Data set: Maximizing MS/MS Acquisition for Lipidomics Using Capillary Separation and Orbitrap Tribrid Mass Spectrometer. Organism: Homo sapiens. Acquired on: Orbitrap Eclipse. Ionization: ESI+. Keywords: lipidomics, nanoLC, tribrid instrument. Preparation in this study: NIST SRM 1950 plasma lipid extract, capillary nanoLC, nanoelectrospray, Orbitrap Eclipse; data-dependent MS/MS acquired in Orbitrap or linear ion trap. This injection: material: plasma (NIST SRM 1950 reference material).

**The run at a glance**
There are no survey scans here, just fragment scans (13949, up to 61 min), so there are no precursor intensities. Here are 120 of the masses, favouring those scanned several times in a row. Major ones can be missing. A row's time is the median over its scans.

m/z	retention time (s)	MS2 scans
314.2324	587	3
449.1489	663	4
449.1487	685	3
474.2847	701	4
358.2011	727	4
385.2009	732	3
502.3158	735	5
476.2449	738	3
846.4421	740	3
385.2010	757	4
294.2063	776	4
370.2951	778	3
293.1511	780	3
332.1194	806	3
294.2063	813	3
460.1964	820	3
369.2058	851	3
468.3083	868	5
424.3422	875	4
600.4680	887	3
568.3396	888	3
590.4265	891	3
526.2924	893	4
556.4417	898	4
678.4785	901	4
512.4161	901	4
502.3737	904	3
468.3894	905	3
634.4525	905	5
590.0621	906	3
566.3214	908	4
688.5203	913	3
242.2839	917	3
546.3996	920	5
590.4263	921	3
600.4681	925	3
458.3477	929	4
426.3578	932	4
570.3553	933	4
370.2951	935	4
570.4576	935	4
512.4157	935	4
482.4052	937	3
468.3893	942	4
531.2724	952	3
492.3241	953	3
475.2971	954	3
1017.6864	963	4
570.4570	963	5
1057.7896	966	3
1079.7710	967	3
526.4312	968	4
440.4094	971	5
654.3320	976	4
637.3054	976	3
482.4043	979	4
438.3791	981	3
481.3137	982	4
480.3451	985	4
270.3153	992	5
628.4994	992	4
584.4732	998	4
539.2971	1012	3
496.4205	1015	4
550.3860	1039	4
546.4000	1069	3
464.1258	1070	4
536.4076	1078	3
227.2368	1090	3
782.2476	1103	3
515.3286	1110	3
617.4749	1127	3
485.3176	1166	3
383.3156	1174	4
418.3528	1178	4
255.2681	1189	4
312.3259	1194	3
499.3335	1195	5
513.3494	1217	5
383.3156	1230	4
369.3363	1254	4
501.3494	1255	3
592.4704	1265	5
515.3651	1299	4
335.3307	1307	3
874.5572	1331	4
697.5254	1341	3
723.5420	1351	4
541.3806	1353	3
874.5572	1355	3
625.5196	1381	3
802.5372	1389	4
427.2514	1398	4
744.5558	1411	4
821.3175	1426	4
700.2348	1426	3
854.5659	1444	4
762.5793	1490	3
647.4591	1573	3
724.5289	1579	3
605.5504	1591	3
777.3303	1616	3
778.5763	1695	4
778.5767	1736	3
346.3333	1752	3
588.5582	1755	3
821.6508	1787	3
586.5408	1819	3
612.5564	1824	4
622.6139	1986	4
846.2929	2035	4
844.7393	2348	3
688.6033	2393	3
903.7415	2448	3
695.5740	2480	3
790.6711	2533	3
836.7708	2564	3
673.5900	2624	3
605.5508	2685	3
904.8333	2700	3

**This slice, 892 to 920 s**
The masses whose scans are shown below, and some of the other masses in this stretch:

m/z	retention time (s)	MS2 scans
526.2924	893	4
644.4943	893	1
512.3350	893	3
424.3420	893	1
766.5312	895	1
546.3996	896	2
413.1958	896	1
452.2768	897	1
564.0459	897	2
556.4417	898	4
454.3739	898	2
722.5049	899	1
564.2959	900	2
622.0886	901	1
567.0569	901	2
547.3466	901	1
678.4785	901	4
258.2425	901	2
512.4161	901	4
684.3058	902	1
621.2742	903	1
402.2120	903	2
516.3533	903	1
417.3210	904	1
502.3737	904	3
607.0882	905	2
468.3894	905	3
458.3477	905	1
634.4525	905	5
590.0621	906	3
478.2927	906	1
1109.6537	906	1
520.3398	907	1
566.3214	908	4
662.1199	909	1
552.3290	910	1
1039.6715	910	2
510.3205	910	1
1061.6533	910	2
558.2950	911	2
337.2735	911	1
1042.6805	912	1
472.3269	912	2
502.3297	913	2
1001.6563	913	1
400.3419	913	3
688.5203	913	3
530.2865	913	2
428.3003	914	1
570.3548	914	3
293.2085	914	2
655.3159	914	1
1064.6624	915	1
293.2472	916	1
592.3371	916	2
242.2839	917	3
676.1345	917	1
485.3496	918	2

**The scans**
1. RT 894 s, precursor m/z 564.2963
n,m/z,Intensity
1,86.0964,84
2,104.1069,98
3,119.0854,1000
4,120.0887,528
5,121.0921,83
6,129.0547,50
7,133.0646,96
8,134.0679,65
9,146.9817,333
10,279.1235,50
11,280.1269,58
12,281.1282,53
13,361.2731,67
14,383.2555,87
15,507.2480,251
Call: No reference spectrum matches. Formula: undetermined. Low-mass fragments fit 129.0547 C6H9O3+, 119.0854 C9H11+, 104.1069 C5H14NO+, 86.0964 C5H12N+.

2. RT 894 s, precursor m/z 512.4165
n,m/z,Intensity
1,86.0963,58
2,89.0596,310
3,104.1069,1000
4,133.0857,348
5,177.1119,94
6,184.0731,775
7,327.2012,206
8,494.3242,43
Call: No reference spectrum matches. Formula: undetermined. Low-mass fragments fit 133.0857 C6H13O3+, 104.1069 C5H14NO+, 89.0596 C4H9O2+, 86.0963 C5H12N+.

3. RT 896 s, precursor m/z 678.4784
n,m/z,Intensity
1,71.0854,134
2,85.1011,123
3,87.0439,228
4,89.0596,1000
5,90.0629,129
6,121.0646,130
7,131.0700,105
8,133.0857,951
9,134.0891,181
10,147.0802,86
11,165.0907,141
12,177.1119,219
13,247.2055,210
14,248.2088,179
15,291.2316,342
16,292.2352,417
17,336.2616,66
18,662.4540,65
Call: Likely formula C35H64O11 ([M+NH4]+, ion C35H68NO11+). (p = 0.93). Class: Phenol ethers.
Candidates for C35H64O11 [M+NH4]+, with the chance of each:
- CCCCCCCCCc1ccc(OCCOCCOCCOCCOCCOCCOCCOCCOCCOCCO)cc1 (0.29)
- CCCCCCC(C)(C)c1ccc(OCCOCCOCCOCCOCCOCCOCCOCCOCCOCCO)cc1 (0.14)
- CC(C)C(C)CC(C)(C)c1ccc(OCCOCCOCCOCCOCCOCCOCCOCCOCCOCCO)cc1 (0.06)
- CC(C)CCCCCCc1ccc(OCCOCCOCCOCCOCCOCCOCCOCCOCCOCCO)cc1 (0.03)
- something else (0.48)
Assigned peaks:
- 291.2316 C19H31O2+
- 247.2055 C17H27O+
- 177.1119 C8H17O4+
- 165.0907 C10H13O2+
- 147.0802 C10H11O+
- 133.0857 C6H13O3+
- 131.0700 C6H11O3+
- 121.0646 C8H9O+
- 89.0596 C4H9O2+
- 87.0439 C4H7O2+
- 85.1011 C6H13+
- 71.0854 C5H11+

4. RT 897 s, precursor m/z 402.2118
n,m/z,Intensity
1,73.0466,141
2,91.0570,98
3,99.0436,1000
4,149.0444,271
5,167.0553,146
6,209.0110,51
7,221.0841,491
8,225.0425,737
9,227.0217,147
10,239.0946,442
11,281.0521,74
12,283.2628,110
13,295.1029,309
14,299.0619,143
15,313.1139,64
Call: Likely siloxane background ion. (p = 0.95)

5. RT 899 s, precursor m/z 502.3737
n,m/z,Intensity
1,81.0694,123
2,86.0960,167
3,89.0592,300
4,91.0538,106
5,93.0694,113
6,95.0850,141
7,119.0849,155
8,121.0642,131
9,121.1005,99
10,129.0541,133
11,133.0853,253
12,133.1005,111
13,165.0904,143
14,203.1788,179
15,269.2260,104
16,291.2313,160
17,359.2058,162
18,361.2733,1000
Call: Ion formula C27H52NO7+; adduct and structure open. (p = 0.95).
Assigned peaks:
- 359.2058 C18H31O7+ (loss of C9H21N)
- 269.2260 C20H29+
- 203.1788 C15H23+
- 165.0904 C10H13O2+
- 133.1005 C10H13+
- 129.0541 C6H9O3+
- 121.1005 C9H13+
- 121.0642 C8H9O+
- 119.0849 C9H11+
- 95.0850 C7H11+
- 93.0694 C7H9+
- 91.0538 C7H7+
- 81.0694 C6H9+

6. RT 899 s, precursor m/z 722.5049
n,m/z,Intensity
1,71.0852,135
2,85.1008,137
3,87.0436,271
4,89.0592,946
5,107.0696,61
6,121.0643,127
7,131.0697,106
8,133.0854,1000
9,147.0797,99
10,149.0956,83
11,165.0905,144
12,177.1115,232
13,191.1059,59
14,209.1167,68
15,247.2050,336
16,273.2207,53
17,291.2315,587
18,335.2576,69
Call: [M+NH4]+ of C37H68O12; a weak lead is CCCCCCCCCc1ccc(OCCOCCOCCOCCOCCOCCOCCOCCOCCOCCOCCO)cc1 or something close to it. (p = 0.52). Class: Phenol ethers.
Candidates for C37H68O12 [M+NH4]+, with the chance of each:
- CCCCCCCCCc1ccc(OCCOCCOCCOCCOCCOCCOCCOCCOCCOCCOCCO)cc1 (0.37)
- CCCCCCC(C)(C)c1ccc(OCCOCCOCCOCCOCCOCCOCCOCCOCCOCCOCCO)cc1 (0.11)
- CCC(C)CCC(CC)c1ccc(OCCOCCOCCOCCOCCOCCOCCOCCOCCOCCOCCO)cc1 (0.06)
- something else (0.46)
Assigned peaks:
- 335.2576 C21H35O3+
- 291.2315 C19H31O2+
- 273.2207 C19H29O+
- 247.2050 C17H27O+
- 209.1167 C12H17O3+
- 191.1059 C12H15O2+
- 177.1115 C8H17O4+
- 165.0905 C10H13O2+
- 149.0956 C10H13O+
- 147.0797 C10H11O+
- 133.0854 C6H13O3+
- 131.0697 C6H11O3+
- 121.0643 C8H9O+
- 107.0696 C4H11O3+
- 89.0592 C4H9O2+
- 87.0436 C4H7O2+
- 85.1008 C6H13+
- 71.0852 C5H11+

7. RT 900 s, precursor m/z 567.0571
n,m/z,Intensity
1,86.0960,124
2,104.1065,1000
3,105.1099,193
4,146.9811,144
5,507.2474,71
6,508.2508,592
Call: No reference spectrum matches. Formula: undetermined. Low-mass fragments fit 104.1065 C5H14NO+, 86.0960 C5H12N+.

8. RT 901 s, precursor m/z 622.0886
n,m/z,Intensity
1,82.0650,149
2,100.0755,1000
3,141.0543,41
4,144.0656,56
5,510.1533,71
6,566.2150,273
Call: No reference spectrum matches. Formula: undetermined. Low-mass fragments fit 144.0656 C6H10NO3+, 100.0755 C5H10NO+, 82.0650 C5H8N+.

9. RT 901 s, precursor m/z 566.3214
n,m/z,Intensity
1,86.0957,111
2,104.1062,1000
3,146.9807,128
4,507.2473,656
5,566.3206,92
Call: Tentatively the lipid LPC 20:4 (C28H50NO7P, [M+Na]+). (p = 0.54).
Assigned peaks:
- 566.3206 precursor
- 507.2473 C25H41NaO7P+ (loss of C3H9N)
- 146.9807 C2H5NaO4P+
- 104.1062 C5H14NO+
- 86.0957 C5H12N+

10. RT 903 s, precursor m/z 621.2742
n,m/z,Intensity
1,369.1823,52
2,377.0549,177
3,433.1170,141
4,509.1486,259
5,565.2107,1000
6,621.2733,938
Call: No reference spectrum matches. Candidate ion formulas, none certain: C32H47O8P2+, score 0.18. Precursor loses C4H8 to 565.2107.

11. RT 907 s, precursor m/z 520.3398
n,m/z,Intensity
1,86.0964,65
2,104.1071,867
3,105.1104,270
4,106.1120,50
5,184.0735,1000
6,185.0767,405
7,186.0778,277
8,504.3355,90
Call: Level 3: LPC 18:2 | C26H50NO7P | [M+H]+.
Assigned peaks:
- 184.0735 C5H15NO4P+
- 104.1071 C5H14NO+
- 86.0964 C5H12N+

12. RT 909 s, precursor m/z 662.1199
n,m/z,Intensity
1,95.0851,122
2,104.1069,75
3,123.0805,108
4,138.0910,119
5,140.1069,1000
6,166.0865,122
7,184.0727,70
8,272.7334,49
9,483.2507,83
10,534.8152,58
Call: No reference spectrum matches. Formula: undetermined. Low-mass fragments fit 140.1069 C8H14NO+, 138.0910 C8H12NO+, 123.0805 C8H11O+, 104.1069 C5H14NO+, 95.0851 C7H11+.

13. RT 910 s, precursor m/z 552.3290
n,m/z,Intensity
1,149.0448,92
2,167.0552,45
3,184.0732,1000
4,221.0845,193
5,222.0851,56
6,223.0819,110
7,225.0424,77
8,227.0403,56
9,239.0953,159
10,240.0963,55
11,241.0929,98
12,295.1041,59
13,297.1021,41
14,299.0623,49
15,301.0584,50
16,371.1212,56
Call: Tentative composition C26H51NO9P+. (p = 0.53).
Assigned peaks:
- 184.0732 C5H15NO4P+
- 167.0552 C5H11O6+
- 149.0448 C5H9O5+

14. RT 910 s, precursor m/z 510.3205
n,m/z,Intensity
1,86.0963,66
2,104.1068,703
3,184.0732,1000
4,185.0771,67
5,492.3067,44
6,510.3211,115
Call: Tentatively the lipid LPC 16:1;O (C24H48NO8P, [M+H]+). (p = 0.93).
Assigned peaks:
- 510.3211 precursor
- 492.3067 C24H47NO7P+ (loss of H2O)
- 184.0732 C5H15NO4P+
- 104.1068 C5H14NO+
- 86.0963 C5H12N+

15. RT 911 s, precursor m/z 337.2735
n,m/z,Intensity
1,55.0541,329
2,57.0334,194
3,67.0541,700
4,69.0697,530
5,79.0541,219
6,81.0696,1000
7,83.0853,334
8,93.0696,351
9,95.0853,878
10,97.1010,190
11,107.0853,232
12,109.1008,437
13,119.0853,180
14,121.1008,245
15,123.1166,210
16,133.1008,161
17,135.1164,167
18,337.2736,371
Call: Ion formula C21H37O3+; adduct and structure open. (p = 1.00).
Assigned peaks:
- 337.2736 precursor
- 135.1164 C10H15+
- 133.1008 C10H13+
- 123.1166 C9H15+
- 121.1008 C9H13+
- 119.0853 C9H11+
- 109.1008 C8H13+
- 107.0853 C8H11+
- 97.1010 C7H13+
- 95.0853 C7H11+
- 93.0696 C7H9+
- 83.0853 C6H11+
- 81.0696 C6H9+
- 79.0541 C6H7+
- 69.0697 C5H9+
- 67.0541 C5H7+
- 57.0334 C3H5O+
- 55.0541 C4H7+

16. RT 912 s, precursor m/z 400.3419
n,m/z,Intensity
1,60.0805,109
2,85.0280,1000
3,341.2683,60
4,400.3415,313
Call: Ion formula C23H46NO4+; adduct and structure open. (p = 1.00). Class: Fatty Acyls.
Assigned peaks:
- 400.3415 precursor
- 341.2683 C20H37O4+ (loss of C3H9N)
- 85.0280 C4H5O2+
- 60.0805 C3H10N+

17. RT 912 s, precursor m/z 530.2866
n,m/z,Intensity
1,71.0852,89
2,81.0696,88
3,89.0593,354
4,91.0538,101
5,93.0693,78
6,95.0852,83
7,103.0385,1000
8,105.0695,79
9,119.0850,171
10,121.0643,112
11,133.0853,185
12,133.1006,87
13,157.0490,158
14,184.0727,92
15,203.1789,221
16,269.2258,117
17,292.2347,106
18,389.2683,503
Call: Ion formula C26H45NO8P+; adduct and structure open. (p = 0.98). Class: Glycerophospholipids.
Assigned peaks:
- 389.2683 C24H37O4+ (loss of C2H8NO4P)
- 269.2258 C20H29+
- 203.1789 C15H23+
- 184.0727 C5H15NO4P+
- 157.0490 C7H9O4+
- 133.1006 C10H13+
- 133.0853 C6H13O3+
- 121.0643 C8H9O+
- 119.0850 C9H11+
- 105.0695 C8H9+
- 103.0385 C4H7O3+
- 95.0852 C7H11+
- 93.0693 C7H9+
- 91.0538 C7H7+
- 89.0593 C4H9O2+
- 81.0696 C6H9+
- 71.0852 C5H11+

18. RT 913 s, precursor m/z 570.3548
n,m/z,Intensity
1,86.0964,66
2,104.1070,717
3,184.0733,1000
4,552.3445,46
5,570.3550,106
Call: Lipid LPC 22:5 (C30H52NO7P, [M+H]+); chains and positions are not fixed. (p = 0.91).
Assigned peaks:
- 570.3550 precursor
- 552.3445 C30H51NO6P+ (loss of H2O)
- 184.0733 C5H15NO4P+
- 104.1070 C5H14NO+
- 86.0964 C5H12N+

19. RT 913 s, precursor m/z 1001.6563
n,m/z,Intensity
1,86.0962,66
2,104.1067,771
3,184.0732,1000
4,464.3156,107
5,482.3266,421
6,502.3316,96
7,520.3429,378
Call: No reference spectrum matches. Formula: undetermined. Low-mass fragments fit 104.1067 C5H14NO+, 86.0962 C5H12N+.

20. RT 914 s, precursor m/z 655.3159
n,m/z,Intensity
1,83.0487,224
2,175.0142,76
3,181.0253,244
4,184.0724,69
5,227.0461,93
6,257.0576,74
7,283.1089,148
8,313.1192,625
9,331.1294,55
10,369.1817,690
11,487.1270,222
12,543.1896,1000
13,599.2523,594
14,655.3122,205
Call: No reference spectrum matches. Formula: undetermined. Precursor loses C4H8 to 599.2523. Low-mass fragments fit 83.0487 C5H7O+.

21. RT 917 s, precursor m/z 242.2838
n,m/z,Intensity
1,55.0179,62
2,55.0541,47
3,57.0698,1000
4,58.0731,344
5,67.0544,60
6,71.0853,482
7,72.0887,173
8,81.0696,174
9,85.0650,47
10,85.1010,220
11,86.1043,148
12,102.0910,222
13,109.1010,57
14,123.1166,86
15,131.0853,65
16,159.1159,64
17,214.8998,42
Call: Ion formula C16H36N+; adduct and structure open. (p = 0.99). Class: Organonitrogen compounds.
Assigned peaks:
- 85.1010 C6H13+ (loss of C10H23N)
- 71.0853 C5H11+ (loss of C11H25N)
- 57.0698 C4H9+ (loss of C12H27N)
- 55.0541 C4H7+

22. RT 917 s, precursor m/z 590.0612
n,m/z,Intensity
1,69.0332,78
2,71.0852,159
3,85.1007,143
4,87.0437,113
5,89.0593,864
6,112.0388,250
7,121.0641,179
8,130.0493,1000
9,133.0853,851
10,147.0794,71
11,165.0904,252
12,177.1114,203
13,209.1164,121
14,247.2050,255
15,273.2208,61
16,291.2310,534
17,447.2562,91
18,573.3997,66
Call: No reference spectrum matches. Formula: undetermined. Low-mass fragments fit 133.0853 C6H13O3+, 130.0493 C5H8NO3+, 121.0641 C8H9O+, 112.0388 C5H6NO2+, 89.0593 C4H9O2+, 87.0437 C4H7O2+, 85.1007 C6H13+, 71.0852 C5H11+, 69.0332 C4H5O+.

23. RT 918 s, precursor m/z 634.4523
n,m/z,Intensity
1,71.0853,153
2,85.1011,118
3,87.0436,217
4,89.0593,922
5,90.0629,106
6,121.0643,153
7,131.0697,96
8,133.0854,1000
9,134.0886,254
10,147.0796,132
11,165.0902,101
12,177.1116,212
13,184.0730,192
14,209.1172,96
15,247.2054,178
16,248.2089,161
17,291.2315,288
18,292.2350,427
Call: [M+NH4]+ of C33H60O10; best candidate, uncertain: Nonoxynol-9, CCCCCCCCCc1ccc(OCCOCCOCCOCCOCCOCCOCCOCCOCCO)cc1. (p = 0.59). Class: Phenol ethers.
Candidates for C33H60O10 [M+NH4]+, with the chance of each:
- Nonoxynol-9, CCCCCCCCCc1ccc(OCCOCCOCCOCCOCCOCCOCCOCCOCCO)cc1 (0.59)
- CCC(C)CCC(CC)c1ccc(OCCOCCOCCOCCOCCOCCOCCOCCOCCO)cc1 (0.06)
- CCC(C)CC(C)(CC)c1ccc(OCCOCCOCCOCCOCCOCCOCCOCCOCCO)cc1 (0.05)
- CCCCCCCCCc1ccccc1OCCOCCOCCOCCOCCOCCOCCOCCOCCO (0.03)
- something else (0.27)
Assigned peaks:
- 291.2315 C19H31O2+
- 247.2054 C17H27O+
- 209.1172 C12H17O3+
- 177.1116 C8H17O4+
- 165.0902 C10H13O2+
- 147.0796 C10H11O+
- 133.0854 C6H13O3+
- 131.0697 C6H11O3+
- 121.0643 C8H9O+
- 89.0593 C4H9O2+
- 87.0436 C4H7O2+
- 85.1011 C6H13+
- 71.0853 C5H11+

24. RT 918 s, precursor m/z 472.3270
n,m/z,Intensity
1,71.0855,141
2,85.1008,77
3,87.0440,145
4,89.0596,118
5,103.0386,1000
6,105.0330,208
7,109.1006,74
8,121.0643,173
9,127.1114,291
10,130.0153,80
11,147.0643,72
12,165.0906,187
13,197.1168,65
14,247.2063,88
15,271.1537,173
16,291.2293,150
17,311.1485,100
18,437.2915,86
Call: [M+NH4]+ of C25H42O7; a weak lead is CCCCCCCCCc1ccc(OCCOCCOCCOCCOCC(=O)O)cc1 or something close to it. (p = 0.51).
Candidates for C25H42O7 [M+NH4]+, with the chance of each:
- CCCCCCCCCc1ccc(OCCOCCOCCOCCOCC(=O)O)cc1 (0.39)
- CCC(C)CCC(CC)c1ccc(OCCOCCOCCOCCOCC(=O)O)cc1 (0.05)
- something else (0.56)
Assigned peaks:
- 271.1537 C14H23O5+
- 197.1168 C11H17O3+
- 165.0906 C10H13O2+
- 147.0643 C6H11O4+
- 127.1114 C8H15O+
- 121.0643 C8H9O+
- 109.1006 C8H13+
- 105.0330 C7H5O+
- 103.0386 C4H7O3+
- 87.0440 C4H7O2+
- 85.1008 C6H13+
- 71.0855 C5H11+

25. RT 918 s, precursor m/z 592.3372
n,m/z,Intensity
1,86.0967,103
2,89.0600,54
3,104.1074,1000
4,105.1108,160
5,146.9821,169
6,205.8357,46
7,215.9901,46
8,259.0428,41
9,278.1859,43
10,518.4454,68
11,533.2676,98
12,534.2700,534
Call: Elutes with scan 18, and the two masses fit one molecule, C30H52NO7P, as [M+H]+ there and [M+Na]+ here. The ion is then C30H52NNaO7P+.
Assigned peaks:
- 534.2700 C27H44NaO7P+•
- 146.9821 C2H5NaO4P+
- 104.1074 C5H14NO+
- 86.0967 C5H12N+

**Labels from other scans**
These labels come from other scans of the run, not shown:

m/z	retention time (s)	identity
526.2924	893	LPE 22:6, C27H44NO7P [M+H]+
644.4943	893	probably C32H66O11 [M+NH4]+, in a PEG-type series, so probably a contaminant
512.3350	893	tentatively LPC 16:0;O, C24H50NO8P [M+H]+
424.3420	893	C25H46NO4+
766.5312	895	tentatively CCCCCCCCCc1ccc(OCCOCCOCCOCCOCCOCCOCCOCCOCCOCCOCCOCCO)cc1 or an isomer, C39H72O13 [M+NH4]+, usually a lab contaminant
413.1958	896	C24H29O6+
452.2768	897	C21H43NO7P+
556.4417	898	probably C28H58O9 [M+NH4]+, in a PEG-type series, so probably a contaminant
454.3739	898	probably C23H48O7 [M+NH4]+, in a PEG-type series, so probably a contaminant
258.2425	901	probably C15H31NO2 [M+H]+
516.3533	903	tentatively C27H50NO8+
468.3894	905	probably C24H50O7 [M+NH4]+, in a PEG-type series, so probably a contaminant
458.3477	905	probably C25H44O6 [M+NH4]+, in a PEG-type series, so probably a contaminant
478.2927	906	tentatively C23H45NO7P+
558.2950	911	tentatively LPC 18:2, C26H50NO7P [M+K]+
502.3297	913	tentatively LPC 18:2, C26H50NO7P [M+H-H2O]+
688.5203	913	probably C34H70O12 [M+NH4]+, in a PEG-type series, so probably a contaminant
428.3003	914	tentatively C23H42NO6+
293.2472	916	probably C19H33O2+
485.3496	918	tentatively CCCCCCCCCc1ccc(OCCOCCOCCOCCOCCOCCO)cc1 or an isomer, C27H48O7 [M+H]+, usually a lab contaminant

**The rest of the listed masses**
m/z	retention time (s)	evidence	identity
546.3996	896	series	likely a PEG-type polymer or detergent, in a series 44.026 Da apart in neutral mass
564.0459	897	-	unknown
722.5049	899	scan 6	tentatively CCCCCCCCCc1ccc(OCCOCCOCCOCCOCCOCCOCCOCCOCCOCCOCCO)cc1 or an isomer, C37H68O12 [M+NH4]+, usually a lab contaminant
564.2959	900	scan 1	unknown
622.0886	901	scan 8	unknown
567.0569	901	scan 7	unknown
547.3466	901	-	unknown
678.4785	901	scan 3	probably C35H64O11 [M+NH4]+, in a PEG-type series, so probably a contaminant
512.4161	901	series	likely a PEG-type polymer or detergent, in a series 44.026 Da apart in neutral mass
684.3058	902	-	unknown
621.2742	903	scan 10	unknown
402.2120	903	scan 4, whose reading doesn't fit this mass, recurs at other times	unknown (perhaps background, or a peak's tail)
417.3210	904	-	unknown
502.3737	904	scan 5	C27H52NO7+, in a PEG-type series, so probably a contaminant
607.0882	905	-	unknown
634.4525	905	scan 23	tentatively Nonoxynol-9, C33H60O10 [M+NH4]+, usually a lab contaminant
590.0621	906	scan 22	unknown
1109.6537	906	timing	probably [2M+Na]+ of the molecule that gives 566.3214 (tentatively LPC 20:4)
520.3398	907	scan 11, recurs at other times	LPC 18:2, C26H50NO7P [M+H]+ (perhaps background, or a peak's tail)
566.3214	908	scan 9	tentatively LPC 20:4, C28H50NO7P [M+Na]+
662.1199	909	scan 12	unknown
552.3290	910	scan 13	tentatively C26H51NO9P+
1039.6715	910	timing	probably [2M+H]+ of the molecule that gives 558.2950 (tentatively LPC 18:2)
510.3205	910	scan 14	tentatively LPC 16:1;O, C24H48NO8P [M+H]+
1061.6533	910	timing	probably [2M+Na]+ of the molecule that gives 558.2950 (tentatively LPC 18:2)
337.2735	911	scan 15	C21H37O3+
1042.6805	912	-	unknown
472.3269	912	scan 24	tentatively CCCCCCCCCc1ccc(OCCOCCOCCOCCOCC(=O)O)cc1 or an isomer, C25H42O7 [M+NH4]+, usually a lab contaminant
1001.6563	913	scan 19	unknown
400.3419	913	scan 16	C23H46NO4+
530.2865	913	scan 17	C26H45NO8P+
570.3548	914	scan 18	LPC 22:5, C30H52NO7P [M+H]+
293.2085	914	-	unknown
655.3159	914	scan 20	unknown
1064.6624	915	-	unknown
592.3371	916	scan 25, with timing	probably [M+Na]+ of the molecule that gives 570.3548 (LPC 22:5)
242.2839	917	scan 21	C16H36N+
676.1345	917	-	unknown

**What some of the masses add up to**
- At 908 s, 2 masses probably come from one molecule, tentatively LPC 20:4 (C28H50NO7P): 566.3214 [M+Na]+ and 1109.6537 [2M+Na]+.
- At 911 s, 3 masses probably come from one molecule, tentatively LPC 18:2 (C26H50NO7P): 558.2950 [M+K]+, 1039.6715 [2M+H]+ and 1061.6533 [2M+Na]+.
- At 914 s, 2 masses probably come from one molecule, LPC 22:5 (C30H52NO7P): 570.3548 [M+H]+ and 592.3371 [M+Na]+.